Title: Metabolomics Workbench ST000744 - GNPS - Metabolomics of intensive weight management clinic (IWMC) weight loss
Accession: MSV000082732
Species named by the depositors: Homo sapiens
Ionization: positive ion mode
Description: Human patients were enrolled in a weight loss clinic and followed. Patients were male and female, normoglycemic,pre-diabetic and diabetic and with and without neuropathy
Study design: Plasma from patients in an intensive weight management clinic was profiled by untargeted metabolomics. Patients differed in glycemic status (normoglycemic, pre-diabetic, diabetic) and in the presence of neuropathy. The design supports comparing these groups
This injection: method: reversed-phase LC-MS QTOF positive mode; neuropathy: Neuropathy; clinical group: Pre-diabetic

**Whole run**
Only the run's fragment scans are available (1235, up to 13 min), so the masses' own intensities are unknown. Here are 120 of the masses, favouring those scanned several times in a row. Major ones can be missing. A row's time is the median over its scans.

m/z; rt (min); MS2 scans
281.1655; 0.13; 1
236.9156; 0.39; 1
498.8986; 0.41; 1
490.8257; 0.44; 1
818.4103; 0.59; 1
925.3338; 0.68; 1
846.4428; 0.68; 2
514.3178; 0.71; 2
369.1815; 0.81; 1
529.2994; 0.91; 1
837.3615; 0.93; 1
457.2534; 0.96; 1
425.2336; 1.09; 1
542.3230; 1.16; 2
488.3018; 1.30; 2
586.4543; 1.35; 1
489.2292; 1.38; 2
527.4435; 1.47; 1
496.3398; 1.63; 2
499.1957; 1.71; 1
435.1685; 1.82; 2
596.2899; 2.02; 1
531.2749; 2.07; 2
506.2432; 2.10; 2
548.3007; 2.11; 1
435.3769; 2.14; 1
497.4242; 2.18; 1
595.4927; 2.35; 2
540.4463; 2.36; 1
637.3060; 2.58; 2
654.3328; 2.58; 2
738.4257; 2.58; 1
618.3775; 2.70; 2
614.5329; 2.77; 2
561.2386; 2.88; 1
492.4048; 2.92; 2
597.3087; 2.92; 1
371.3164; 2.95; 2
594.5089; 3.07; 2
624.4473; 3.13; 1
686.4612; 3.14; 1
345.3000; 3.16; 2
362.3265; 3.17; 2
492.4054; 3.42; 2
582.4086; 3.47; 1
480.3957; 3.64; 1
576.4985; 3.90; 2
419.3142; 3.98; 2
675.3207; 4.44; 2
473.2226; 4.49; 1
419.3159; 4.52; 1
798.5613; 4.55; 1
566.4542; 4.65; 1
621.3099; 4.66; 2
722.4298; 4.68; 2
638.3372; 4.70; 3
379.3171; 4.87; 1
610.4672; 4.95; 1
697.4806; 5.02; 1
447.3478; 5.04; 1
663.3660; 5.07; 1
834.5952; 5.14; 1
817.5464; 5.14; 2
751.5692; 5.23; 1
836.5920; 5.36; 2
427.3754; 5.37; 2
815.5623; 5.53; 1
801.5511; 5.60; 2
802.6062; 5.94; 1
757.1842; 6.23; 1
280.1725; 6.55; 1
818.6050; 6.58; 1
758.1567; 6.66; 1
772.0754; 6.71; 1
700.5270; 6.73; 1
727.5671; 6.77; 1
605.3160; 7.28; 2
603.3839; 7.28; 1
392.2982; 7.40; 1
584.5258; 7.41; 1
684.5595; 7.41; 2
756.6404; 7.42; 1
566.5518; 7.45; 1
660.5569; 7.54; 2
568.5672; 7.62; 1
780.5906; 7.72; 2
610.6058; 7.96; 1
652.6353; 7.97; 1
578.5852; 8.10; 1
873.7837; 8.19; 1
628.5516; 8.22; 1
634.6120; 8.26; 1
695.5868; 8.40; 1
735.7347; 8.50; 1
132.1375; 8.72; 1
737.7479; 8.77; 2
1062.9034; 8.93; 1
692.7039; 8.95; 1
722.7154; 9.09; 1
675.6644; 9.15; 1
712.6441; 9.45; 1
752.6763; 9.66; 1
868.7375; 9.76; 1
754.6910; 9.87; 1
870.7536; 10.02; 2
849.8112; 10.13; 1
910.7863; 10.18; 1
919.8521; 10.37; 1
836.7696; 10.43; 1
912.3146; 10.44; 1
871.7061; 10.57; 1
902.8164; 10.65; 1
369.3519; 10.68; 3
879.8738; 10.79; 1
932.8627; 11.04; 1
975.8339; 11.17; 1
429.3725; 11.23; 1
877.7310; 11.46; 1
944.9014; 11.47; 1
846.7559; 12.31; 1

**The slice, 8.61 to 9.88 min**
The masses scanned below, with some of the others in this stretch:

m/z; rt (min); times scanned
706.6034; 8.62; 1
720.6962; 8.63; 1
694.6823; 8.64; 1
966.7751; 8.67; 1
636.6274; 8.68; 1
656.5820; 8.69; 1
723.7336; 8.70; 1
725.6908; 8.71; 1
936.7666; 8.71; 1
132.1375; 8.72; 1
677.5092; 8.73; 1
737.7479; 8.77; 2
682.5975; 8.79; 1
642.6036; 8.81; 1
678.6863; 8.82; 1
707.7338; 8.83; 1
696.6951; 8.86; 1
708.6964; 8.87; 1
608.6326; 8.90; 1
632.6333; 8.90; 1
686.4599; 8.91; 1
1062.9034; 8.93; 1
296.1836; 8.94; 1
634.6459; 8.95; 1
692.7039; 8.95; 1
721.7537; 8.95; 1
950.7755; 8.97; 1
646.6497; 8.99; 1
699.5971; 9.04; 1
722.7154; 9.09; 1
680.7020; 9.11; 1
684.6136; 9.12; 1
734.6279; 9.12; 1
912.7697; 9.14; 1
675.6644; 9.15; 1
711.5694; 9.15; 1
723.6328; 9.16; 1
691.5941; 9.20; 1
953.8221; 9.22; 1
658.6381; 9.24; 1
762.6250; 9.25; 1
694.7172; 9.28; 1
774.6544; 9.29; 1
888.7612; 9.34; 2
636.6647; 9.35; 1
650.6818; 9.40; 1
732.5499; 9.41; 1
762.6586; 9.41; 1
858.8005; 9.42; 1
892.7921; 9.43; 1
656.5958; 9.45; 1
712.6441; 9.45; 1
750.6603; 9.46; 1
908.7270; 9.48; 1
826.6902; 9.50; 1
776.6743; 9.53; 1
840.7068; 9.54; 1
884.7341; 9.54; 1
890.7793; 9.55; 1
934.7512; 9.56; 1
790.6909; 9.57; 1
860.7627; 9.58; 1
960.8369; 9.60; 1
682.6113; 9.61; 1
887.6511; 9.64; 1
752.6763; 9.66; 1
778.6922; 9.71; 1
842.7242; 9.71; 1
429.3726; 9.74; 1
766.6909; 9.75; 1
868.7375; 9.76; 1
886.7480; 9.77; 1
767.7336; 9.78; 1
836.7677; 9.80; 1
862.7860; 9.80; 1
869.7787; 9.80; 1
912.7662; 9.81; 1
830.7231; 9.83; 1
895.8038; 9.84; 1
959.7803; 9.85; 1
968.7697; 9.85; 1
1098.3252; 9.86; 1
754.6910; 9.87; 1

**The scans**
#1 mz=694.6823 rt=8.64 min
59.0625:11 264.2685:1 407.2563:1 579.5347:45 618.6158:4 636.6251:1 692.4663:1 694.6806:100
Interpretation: Reads as inorganic or metal-containing ion.

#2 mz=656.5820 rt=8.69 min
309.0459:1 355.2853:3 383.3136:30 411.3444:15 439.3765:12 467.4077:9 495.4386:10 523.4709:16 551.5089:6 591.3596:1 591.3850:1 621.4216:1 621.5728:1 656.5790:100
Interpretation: Lipid: TG 36:0 (C39H74O6, [M+NH4]+). Only the total of carbons and double bonds is known.
Fragment ions:
  m/z 656.5790 precursor
  m/z 523.4709 C33H63O4+
  m/z 495.4386 C31H59O4+
  m/z 467.4077 C29H55O4+
  m/z 439.3765 C27H51O4+
  m/z 411.3444 C25H47O4+
  m/z 383.3136 C23H43O4+
  m/z 355.2853 C21H39O4+

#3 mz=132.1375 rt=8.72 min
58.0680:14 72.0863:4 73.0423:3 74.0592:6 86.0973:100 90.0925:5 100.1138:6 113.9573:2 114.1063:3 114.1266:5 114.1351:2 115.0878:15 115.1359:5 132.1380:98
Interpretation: Ion formula probably C7H18NO+. A better scan would help confirm this.
Fragment ions:
  m/z 132.1380 precursor
  m/z 114.1266 C7H16N+ loss of H2O
  m/z 86.0973 C5H12N+ loss of C2H6O
  m/z 74.0592 C3H8NO+ loss of C4H10

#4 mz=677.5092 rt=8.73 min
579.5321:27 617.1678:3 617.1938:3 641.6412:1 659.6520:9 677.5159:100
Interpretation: Comes out with scan 2, and the two masses fit one molecule, C39H74O6, as [M+NH4]+ there and [M+K]+ here. From this scan alone: Reads as inorganic or metal-containing ion.

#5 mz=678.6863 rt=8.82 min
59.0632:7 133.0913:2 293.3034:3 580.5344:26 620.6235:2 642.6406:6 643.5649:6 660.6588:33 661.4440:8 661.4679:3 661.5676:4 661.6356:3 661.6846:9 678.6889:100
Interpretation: Reads as inorganic or metal-containing ion. A better scan would help confirm this.

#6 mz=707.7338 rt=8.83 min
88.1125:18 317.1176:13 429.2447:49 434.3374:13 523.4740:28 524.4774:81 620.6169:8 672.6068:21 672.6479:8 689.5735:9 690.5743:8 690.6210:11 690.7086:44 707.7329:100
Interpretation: Neutral losses: NH3 to 690.7086. By mass alone: 88.1125 C5H14N+.

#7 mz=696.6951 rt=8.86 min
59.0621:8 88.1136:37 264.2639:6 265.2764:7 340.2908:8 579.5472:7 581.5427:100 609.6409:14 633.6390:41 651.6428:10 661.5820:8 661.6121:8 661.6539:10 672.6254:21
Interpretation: Reads as inorganic or metal-containing ion.

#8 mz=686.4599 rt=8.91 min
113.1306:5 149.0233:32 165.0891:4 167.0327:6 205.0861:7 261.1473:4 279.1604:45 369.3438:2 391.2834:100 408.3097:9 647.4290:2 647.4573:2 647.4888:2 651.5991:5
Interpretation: Ion formula probably C40H64NO8+. Another ion of the same compound would help confirm this.
Fragment ions:
  m/z 408.3097 C24H42NO4+
  m/z 391.2834 C24H39O4+
  m/z 279.1604 C19H21NO+•
  m/z 205.0861 C12H13O3+
  m/z 167.0327 C8H7O4+
  m/z 149.0233 C8H5O3+

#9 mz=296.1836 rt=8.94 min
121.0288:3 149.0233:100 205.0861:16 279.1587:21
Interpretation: Likely Dibutyl phthalate, CCCCOC(=O)c1ccccc1C(=O)OCCCC or a close isomer (C16H22O4, [M+NH4]+). Likely class: Benzene and substituted derivatives.
Chance of each structure for C16H22O4 [M+NH4]+:
  Dibutyl phthalate, CCCCOC(=O)c1ccccc1C(=O)OCCCC (0.45)
  Diisobutyl phthalate, CC(C)COC(=O)c1ccccc1C(=O)OCC(C)C (0.03)
  not listed (0.52)
Fragment ions:
  m/z 279.1587 C16H23O4+ loss of NH3
  m/z 149.0233 C8H5O3+

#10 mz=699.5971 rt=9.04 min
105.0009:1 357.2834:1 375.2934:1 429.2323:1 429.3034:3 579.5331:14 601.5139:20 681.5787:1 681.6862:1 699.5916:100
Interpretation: Reads as inorganic or metal-containing ion.

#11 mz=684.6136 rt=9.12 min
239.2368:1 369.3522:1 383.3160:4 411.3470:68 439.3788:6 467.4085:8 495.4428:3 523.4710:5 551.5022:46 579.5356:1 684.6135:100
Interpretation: Lipid: TG 38:0 (C41H78O6, [M+NH4]+). Sum composition; the individual chains are not resolved.
Fragment ions:
  m/z 684.6135 precursor
  m/z 551.5022 C35H67O4+
  m/z 523.4710 C33H63O4+
  m/z 467.4085 C29H55O4+
  m/z 439.3788 C27H51O4+
  m/z 411.3470 C25H47O4+
  m/z 383.3160 C23H43O4+

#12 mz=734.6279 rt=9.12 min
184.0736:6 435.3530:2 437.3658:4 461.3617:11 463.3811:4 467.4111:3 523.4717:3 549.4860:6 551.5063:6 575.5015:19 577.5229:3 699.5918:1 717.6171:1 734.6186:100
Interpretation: [M+NH4]+ of TG 42:3, C45H80O6 (rule-based lipid annotation).
Fragment ions:
  m/z 699.5918 C45H79O5+ loss of H2O + NH3
  m/z 575.5015 C37H67O4+
  m/z 549.4860 C35H65O4+
  m/z 523.4717 C33H63O4+
  m/z 461.3617 C29H49O4+

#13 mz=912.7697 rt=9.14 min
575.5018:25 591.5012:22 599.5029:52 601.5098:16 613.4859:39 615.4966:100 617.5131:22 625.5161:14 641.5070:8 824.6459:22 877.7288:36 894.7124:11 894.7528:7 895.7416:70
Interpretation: The ion is C57H102NO7+. Likely class: Glycerolipids.
Fragment ions:
  m/z 894.7528 C57H100NO6+ loss of H2O
  m/z 877.7288 C57H97O6+ loss of H2O + NH3
  m/z 625.5161 C41H69O4+
  m/z 617.5131 C39H69O5+
  m/z 615.4966 C39H67O5+
  m/z 599.5029 C39H67O4+
  m/z 591.5012 C40H65NO2+•
  m/z 575.5018 C37H67O4+

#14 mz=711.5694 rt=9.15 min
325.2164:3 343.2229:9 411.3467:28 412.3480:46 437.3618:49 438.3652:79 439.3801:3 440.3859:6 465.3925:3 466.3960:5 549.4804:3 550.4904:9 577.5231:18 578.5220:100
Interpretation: Ion formula probably C47H76NaO3+. Another ion of the same compound would help confirm this.

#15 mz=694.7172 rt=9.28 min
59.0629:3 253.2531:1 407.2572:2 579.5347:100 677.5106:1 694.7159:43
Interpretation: Reads as inorganic or metal-containing ion.

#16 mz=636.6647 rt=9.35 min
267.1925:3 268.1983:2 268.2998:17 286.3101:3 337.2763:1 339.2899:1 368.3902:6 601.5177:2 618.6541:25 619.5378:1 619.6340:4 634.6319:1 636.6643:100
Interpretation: [M+H]+ of C42H85NO2; a weak lead is N-[(2S,3R)-3-hydroxyoctadecan-2-yl]tetracosanamide, CCCCCCCCCCCCCCCCCCCCCCCC(=O)NC(C)C(O)CCCCCCCCCCCCCCC or something close to it.
Fragment ions:
  m/z 636.6643 precursor
  m/z 618.6541 C42H84NO+ loss of H2O
  m/z 286.3101 C18H40NO+
  m/z 268.2998 C18H38N+

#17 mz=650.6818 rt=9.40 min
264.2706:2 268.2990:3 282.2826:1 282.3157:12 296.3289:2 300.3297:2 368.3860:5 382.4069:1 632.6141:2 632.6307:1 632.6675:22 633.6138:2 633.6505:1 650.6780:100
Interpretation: Tentative formulas, best first: C43H88NO2+ 0.95. Top candidate: [M+H]+ of C43H87NO2. Under C43H88NO2+: assigned ions: 632.6675 C43H86NO+, 282.3157 C19H40N+, 268.2990 C18H38N+.

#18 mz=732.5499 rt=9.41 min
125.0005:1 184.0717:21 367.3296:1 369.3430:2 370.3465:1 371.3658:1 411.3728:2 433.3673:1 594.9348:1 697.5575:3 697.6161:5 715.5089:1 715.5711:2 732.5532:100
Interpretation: [M+H]+ of PC 32:1, C40H78NO8P (rule-based lipid annotation).
Fragment ions:
  m/z 732.5532 precursor
  m/z 433.3673 C28H49O3+
  m/z 125.0005 C2H6O4P+

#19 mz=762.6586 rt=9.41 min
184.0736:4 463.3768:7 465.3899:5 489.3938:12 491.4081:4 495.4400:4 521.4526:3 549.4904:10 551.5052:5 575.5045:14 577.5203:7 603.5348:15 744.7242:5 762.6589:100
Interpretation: Level 3: TG 44:3 | C47H84O6 | [M+NH4]+.
Fragment ions:
  m/z 762.6589 precursor
  m/z 603.5348 C39H71O4+
  m/z 577.5203 C37H69O4+
  m/z 575.5045 C37H67O4+
  m/z 495.4400 C31H59O4+
  m/z 491.4081 C31H55O4+
  m/z 489.3938 C31H53O4+
  m/z 463.3768 C29H51O4+

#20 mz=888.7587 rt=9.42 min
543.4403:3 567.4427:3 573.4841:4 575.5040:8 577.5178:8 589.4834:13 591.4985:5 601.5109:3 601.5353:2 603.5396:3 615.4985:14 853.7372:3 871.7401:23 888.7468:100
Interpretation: Likely formula C55H98O7 ([M+NH4]+, ion C55H102NO7+). Likely class: Glycerolipids.
Fragment ions:
  m/z 871.7401 C55H99O7+ loss of NH3
  m/z 615.4985 C39H67O5+
  m/z 591.4985 C37H67O5+
  m/z 589.4834 C37H65O5+
  m/z 577.5178 C37H69O4+
  m/z 575.5040 C37H67O4+
  m/z 573.4841 C37H65O4+
  m/z 543.4403 C35H59O4+

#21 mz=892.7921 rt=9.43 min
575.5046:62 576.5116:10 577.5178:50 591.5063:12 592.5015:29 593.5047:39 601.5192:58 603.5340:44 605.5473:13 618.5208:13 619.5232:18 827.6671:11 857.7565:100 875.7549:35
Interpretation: Likely formula C55H102O7 ([M+NH4]+, ion C55H106NO7+). Likely class: Glycerolipids.
Fragment ions:
  m/z 857.7565 C55H101O6+ loss of H2O + NH3
  m/z 618.5208 C39H70O5+•
  m/z 605.5473 C39H73O4+
  m/z 603.5340 C39H71O4+
  m/z 577.5178 C37H69O4+
  m/z 575.5046 C37H67O4+

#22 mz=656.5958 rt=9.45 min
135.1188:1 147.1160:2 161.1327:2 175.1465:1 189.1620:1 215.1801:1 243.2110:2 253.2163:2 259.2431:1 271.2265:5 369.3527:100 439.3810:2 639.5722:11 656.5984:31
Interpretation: Likely formula C43H74O3 ([M+NH4]+, ion C43H78NO3+).
Fragment ions:
  m/z 656.5984 precursor
  m/z 639.5722 C43H75O3+ loss of NH3
  m/z 369.3527 C27H45+
  m/z 271.2265 C16H31O3+

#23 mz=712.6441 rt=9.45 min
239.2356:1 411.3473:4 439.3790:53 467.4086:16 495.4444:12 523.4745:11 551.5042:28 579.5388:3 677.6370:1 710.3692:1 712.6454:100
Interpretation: Lipid: TG 40:0 (C43H82O6, [M+NH4]+).
Fragment ions:
  m/z 712.6454 precursor
  m/z 551.5042 C35H67O4+
  m/z 467.4086 C29H55O4+
  m/z 439.3790 C27H51O4+
  m/z 411.3473 C25H47O4+

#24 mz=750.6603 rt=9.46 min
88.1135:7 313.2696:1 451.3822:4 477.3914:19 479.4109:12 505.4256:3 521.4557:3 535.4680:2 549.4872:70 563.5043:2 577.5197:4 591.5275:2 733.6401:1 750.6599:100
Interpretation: triacylglycerol; TG 43:2; C46H84O6; [M+NH4]+. Sum composition; the individual chains are not resolved.
Fragment ions:
  m/z 750.6599 precursor
  m/z 577.5197 C37H69O4+
  m/z 549.4872 C35H65O4+
  m/z 505.4256 C32H57O4+
  m/z 479.4109 C30H55O4+
  m/z 477.3914 C30H53O4+

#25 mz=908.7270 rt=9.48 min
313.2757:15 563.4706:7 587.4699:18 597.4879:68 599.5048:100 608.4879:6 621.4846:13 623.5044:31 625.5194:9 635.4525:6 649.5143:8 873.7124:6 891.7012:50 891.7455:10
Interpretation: The ion is C57H98NO7+. Likely class: Glycerolipids.
Fragment ions:
  m/z 625.5194 C41H69O4+
  m/z 623.5044 C41H67O4+
  m/z 621.4846 C41H65O4+
  m/z 608.4879 C36H66NO6+
  m/z 597.4879 C39H65O4+
  m/z 587.4699 C40H61NO2+•
  m/z 313.2757 C22H35N+•

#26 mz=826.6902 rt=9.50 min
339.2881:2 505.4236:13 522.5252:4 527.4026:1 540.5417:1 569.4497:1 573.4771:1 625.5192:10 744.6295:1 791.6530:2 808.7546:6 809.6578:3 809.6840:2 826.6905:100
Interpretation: Ion formula probably C52H92NO6+.
Fragment ions:
  m/z 826.6905 precursor
  m/z 809.6840 C52H91NO5+•
  m/z 791.6530 C52H87O5+ loss of H2O + NH3
  m/z 744.6295 C50H82NO3+
  m/z 625.5192 C41H69O4+
  m/z 522.5252 C34H68NO2+
  m/z 505.4236 C32H57O4+
  m/z 339.2881 C21H39O3+

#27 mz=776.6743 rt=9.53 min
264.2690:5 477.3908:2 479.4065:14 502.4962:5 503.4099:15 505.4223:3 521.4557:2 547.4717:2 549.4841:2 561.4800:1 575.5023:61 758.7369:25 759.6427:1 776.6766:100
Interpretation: [M+NH4]+ of TG 45:3, C48H86O6 (rule-based lipid annotation). Sum composition; the individual chains are not resolved.
Fragment ions:
  m/z 776.6766 precursor
  m/z 575.5023 C37H67O4+
  m/z 505.4223 C32H57O4+
  m/z 503.4099 C32H55O4+
  m/z 502.4962 C34H64NO+
  m/z 479.4065 C30H55O4+
  m/z 477.3908 C30H53O4+
  m/z 264.2690 C18H34N+

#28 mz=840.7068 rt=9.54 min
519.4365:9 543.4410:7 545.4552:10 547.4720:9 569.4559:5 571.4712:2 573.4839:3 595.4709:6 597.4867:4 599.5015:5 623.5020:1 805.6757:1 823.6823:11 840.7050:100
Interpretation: Lipid: TG 50:6 (C53H90O6, [M+NH4]+). Sum composition; the individual chains are not resolved.
Fragment ions:
  m/z 840.7050 precursor
  m/z 823.6823 C53H91O6+ loss of NH3
  m/z 623.5020 C41H67O4+
  m/z 599.5015 C39H67O4+
  m/z 597.4867 C39H65O4+
  m/z 595.4709 C39H63O4+
  m/z 571.4712 C37H63O4+
  m/z 569.4559 C37H61O4+
  m/z 547.4720 C35H63O4+
  m/z 545.4552 C35H61O4+
  m/z 543.4410 C35H59O4+

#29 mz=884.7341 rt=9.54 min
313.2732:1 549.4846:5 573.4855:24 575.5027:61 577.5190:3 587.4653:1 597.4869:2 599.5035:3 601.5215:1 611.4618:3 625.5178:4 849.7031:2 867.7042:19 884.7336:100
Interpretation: Ion formula probably C55H98NO7+.
Fragment ions:
  m/z 884.7336 precursor
  m/z 867.7042 C55H95O7+ loss of NH3
  m/z 625.5178 C41H69O4+
  m/z 599.5035 C39H67O4+
  m/z 577.5190 C37H69O4+
  m/z 575.5027 C37H67O4+
  m/z 573.4855 C37H65O4+
  m/z 549.4846 C35H65O4+

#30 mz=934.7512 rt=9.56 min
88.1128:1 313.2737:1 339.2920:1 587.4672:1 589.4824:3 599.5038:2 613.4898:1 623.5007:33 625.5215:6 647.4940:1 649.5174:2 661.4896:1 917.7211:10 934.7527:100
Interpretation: Likely formula C59H96O7 ([M+NH4]+, ion C59H100NO7+).
Fragment ions:
  m/z 934.7527 precursor
  m/z 917.7211 C59H97O7+ loss of NH3
  m/z 649.5174 C43H69O4+
  m/z 625.5215 C44H67NO+•
  m/z 623.5007 C41H67O4+
  m/z 599.5038 C39H67O4+
  m/z 589.4824 C37H65O5+

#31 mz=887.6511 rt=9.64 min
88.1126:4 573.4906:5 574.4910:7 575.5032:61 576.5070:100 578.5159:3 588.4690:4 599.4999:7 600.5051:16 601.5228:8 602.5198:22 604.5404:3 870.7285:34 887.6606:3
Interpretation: Ion formula probably C55H92KO6+. Another ion of the same compound would help confirm this.

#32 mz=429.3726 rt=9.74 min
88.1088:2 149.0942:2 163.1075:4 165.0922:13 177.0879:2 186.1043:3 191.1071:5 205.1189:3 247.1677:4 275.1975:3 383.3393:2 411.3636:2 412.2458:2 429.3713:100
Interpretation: The ion is C29H49O2+.

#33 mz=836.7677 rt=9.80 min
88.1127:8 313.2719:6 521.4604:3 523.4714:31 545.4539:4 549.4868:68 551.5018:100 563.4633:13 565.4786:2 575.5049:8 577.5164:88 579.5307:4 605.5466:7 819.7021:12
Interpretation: Level 3: TG 49:1 | C52H98O6 | [M+NH4]+.
Fragment ions:
  m/z 605.5466 C39H73O4+
  m/z 577.5164 C37H69O4+
  m/z 551.5018 C35H67O4+
  m/z 549.4868 C35H65O4+
  m/z 523.4714 C33H63O4+
  m/z 313.2719 C19H37O3+
  m/z 88.1127 C5H14N+

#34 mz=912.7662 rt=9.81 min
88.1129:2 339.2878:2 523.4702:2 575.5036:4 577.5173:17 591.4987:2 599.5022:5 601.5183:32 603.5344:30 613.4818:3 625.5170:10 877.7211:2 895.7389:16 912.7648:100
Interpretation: Ion formula probably C57H102NO7+.
Fragment ions:
  m/z 912.7648 precursor
  m/z 895.7389 C57H99O7+ loss of NH3
  m/z 625.5170 C41H69O4+
  m/z 613.4818 C39H65O5+
  m/z 603.5344 C39H71O4+
  m/z 601.5183 C39H69O4+
  m/z 599.5022 C39H67O4+
  m/z 591.4987 C37H67O5+
  m/z 577.5173 C37H69O4+
  m/z 575.5036 C37H67O4+
  m/z 523.4702 C33H63O4+
  m/z 339.2878 C21H39O3+

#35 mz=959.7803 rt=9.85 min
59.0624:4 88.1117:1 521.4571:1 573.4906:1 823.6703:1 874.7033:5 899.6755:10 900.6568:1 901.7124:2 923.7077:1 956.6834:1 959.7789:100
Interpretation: Ion formula probably C61H103N2O6+. Another ion of the same compound would help confirm this.

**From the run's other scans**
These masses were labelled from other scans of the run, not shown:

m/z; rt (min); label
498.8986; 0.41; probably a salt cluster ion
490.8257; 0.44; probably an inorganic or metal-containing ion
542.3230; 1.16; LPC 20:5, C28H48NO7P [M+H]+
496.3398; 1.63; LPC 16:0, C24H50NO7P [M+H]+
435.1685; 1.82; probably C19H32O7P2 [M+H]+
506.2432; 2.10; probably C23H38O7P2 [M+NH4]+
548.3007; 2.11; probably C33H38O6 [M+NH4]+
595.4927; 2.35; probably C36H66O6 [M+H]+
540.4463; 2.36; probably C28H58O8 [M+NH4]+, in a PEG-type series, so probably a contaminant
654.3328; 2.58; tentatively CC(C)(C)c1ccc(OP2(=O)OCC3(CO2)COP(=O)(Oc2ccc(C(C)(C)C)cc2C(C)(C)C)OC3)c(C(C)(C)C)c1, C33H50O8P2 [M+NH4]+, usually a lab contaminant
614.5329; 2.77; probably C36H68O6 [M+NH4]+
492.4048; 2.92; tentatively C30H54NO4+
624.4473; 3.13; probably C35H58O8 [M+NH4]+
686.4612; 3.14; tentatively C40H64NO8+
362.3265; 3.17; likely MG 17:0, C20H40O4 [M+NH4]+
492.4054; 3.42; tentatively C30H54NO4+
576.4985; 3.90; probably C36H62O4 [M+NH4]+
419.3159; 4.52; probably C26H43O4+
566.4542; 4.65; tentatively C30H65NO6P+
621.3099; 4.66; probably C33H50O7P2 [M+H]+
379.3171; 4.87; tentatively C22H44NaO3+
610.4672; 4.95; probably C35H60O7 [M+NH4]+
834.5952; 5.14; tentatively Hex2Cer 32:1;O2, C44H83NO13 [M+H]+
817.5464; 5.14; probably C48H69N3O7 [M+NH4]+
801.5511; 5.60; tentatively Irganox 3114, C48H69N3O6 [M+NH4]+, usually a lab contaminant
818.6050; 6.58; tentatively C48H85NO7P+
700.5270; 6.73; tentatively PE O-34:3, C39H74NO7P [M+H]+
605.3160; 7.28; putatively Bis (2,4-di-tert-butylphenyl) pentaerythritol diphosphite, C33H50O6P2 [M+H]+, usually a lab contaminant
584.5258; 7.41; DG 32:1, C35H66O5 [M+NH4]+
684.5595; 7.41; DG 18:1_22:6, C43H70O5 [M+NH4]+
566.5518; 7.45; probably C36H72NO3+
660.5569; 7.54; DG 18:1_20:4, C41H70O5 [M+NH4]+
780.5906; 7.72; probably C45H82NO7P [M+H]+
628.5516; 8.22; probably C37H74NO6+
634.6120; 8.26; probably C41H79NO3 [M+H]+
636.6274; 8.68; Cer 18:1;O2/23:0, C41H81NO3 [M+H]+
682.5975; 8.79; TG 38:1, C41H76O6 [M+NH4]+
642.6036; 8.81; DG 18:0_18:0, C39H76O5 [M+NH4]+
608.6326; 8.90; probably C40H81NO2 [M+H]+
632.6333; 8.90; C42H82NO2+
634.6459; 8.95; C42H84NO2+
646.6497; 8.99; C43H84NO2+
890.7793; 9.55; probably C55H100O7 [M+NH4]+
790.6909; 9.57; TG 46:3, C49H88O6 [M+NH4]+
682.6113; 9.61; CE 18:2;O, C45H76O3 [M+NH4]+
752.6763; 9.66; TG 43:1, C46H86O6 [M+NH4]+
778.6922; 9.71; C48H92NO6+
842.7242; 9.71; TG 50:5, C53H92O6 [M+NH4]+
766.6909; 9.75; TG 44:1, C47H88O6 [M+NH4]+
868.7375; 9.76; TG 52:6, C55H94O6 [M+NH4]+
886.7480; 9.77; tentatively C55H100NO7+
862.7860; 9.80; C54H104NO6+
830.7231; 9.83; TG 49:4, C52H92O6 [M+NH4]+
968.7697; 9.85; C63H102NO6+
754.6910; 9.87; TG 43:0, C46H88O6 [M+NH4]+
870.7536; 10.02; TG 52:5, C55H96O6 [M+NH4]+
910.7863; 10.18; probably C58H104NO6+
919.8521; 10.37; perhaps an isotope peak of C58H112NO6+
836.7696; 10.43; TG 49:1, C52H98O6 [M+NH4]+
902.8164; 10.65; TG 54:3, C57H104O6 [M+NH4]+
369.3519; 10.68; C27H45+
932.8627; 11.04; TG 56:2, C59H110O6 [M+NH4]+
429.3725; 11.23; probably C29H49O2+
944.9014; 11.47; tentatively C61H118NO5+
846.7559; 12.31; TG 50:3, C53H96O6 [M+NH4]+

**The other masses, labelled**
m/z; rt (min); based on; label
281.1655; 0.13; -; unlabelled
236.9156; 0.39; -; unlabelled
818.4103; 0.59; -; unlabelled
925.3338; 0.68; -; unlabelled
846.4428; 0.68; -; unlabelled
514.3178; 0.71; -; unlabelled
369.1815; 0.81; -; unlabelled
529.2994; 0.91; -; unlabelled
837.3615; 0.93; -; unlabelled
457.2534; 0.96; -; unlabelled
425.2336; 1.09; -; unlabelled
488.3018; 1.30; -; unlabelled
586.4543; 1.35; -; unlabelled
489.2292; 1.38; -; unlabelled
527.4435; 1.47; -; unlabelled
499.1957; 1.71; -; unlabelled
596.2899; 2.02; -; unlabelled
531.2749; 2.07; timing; probably [M+H]+ of the molecule that gives 548.3007 (C33H38O6)
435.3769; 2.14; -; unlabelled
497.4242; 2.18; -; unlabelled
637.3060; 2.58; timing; probably [M+H]+ of the molecule that gives 654.3328 (C33H50O8P2), usually a lab contaminant
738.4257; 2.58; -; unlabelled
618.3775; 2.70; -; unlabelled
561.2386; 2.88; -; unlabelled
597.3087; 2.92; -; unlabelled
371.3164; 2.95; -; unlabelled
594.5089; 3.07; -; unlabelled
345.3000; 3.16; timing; probably [M+H]+ of the molecule that gives 362.3265 (likely MG 17:0)
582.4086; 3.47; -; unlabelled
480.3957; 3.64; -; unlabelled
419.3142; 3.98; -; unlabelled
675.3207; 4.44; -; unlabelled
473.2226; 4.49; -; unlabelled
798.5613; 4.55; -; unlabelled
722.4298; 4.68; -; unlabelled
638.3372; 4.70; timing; probably [M+NH4]+ of the molecule that gives 621.3099 (C33H50O7P2)
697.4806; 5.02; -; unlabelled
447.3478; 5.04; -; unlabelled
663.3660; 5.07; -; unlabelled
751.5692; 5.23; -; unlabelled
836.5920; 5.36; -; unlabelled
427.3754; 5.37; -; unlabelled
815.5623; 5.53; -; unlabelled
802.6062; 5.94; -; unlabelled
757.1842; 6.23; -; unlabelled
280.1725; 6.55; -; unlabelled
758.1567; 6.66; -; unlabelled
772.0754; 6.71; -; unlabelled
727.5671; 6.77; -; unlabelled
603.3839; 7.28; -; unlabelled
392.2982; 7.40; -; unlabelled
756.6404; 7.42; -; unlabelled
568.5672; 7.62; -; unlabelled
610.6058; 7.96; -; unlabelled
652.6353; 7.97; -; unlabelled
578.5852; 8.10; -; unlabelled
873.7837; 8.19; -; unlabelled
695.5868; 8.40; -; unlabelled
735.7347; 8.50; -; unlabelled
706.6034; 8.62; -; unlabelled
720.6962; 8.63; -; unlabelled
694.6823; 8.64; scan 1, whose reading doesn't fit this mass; unlabelled
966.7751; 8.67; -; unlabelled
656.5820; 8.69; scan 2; TG 36:0, C39H74O6 [M+NH4]+
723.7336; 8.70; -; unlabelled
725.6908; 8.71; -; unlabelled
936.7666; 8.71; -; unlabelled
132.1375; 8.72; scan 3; tentatively C7H18NO+
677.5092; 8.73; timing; probably [M+K]+ of the molecule that gives 656.5820 (TG 36:0)
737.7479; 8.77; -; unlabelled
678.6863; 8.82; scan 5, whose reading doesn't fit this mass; unlabelled
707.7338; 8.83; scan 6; unlabelled
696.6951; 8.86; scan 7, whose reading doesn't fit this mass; unlabelled
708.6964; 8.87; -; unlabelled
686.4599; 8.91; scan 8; tentatively C40H64NO8+
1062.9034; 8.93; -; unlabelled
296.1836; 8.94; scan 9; likely Dibutyl phthalate or an isomer, C16H22O4 [M+NH4]+, usually a lab contaminant
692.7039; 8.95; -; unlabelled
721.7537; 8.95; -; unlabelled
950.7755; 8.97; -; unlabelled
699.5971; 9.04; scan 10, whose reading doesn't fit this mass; unlabelled
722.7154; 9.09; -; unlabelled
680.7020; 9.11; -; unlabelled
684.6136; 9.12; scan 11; TG 38:0, C41H78O6 [M+NH4]+
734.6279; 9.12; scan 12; TG 42:3, C45H80O6 [M+NH4]+
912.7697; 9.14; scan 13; C57H102NO7+
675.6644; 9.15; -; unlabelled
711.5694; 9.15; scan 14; tentatively C47H76NaO3+
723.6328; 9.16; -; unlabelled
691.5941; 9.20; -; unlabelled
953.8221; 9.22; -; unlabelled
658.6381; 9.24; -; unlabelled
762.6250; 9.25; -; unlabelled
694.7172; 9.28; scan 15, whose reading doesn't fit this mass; unlabelled
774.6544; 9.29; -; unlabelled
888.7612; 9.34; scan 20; probably C55H98O7 [M+NH4]+
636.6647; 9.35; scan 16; tentatively N-[(2S,3R)-3-hydroxyoctadecan-2-yl]tetracosanamide or an isomer, C42H85NO2 [M+H]+
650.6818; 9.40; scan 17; unlabelled
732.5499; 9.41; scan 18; PC 32:1, C40H78NO8P [M+H]+
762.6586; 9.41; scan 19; TG 44:3, C47H84O6 [M+NH4]+
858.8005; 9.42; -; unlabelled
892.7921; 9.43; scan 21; probably C55H102O7 [M+NH4]+
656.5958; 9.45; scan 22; probably C43H74O3 [M+NH4]+
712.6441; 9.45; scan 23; TG 40:0, C43H82O6 [M+NH4]+
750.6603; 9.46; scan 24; TG 43:2, C46H84O6 [M+NH4]+
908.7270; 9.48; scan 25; C57H98NO7+
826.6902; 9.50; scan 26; tentatively C52H92NO6+
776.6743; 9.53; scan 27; TG 45:3, C48H86O6 [M+NH4]+
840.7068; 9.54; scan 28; TG 50:6, C53H90O6 [M+NH4]+
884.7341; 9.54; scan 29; tentatively C55H98NO7+
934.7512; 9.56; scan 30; probably C59H96O7 [M+NH4]+
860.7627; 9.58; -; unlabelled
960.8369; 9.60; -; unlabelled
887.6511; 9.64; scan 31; tentatively C55H92KO6+
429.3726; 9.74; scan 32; probably C29H49O2+
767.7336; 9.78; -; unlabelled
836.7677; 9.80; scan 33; TG 49:1, C52H98O6 [M+NH4]+
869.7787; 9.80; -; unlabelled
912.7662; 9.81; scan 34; tentatively C57H102NO7+
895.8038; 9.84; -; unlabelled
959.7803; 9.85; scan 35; tentatively C61H103N2O6+
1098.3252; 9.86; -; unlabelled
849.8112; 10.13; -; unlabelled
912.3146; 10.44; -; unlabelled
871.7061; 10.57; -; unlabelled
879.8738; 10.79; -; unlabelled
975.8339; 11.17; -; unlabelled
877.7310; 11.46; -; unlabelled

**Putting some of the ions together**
- At 2.11 min, 2 masses probably come from one molecule, C33H38O6: 548.3007 [M+NH4]+ and 531.2749 [M+H]+.
- At 2.58 min, 2 masses probably come from one molecule, tentatively CC(C)(C)c1ccc(OP2(=O)OCC3(CO2)COP(=O)(Oc2ccc(C(C)(C)C)cc2C(C)(C)C)OC3)c(C(C)(C)C)c1 (C33H50O8P2), usually a lab contaminant: 654.3328 [M+NH4]+ and 637.3060 [M+H]+.
- At 3.17 min, 2 masses probably come from one molecule, likely MG 17:0 (C20H40O4): 362.3265 [M+NH4]+ and 345.3000 [M+H]+.
- At 4.66 min, 2 masses probably come from one molecule, C33H50O7P2: 621.3099 [M+H]+ and 638.3372 [M+NH4]+.
- At 8.69 min, 2 masses probably come from one molecule, TG 36:0 (C39H74O6): 656.5820 [M+NH4]+ and 677.5092 [M+K]+.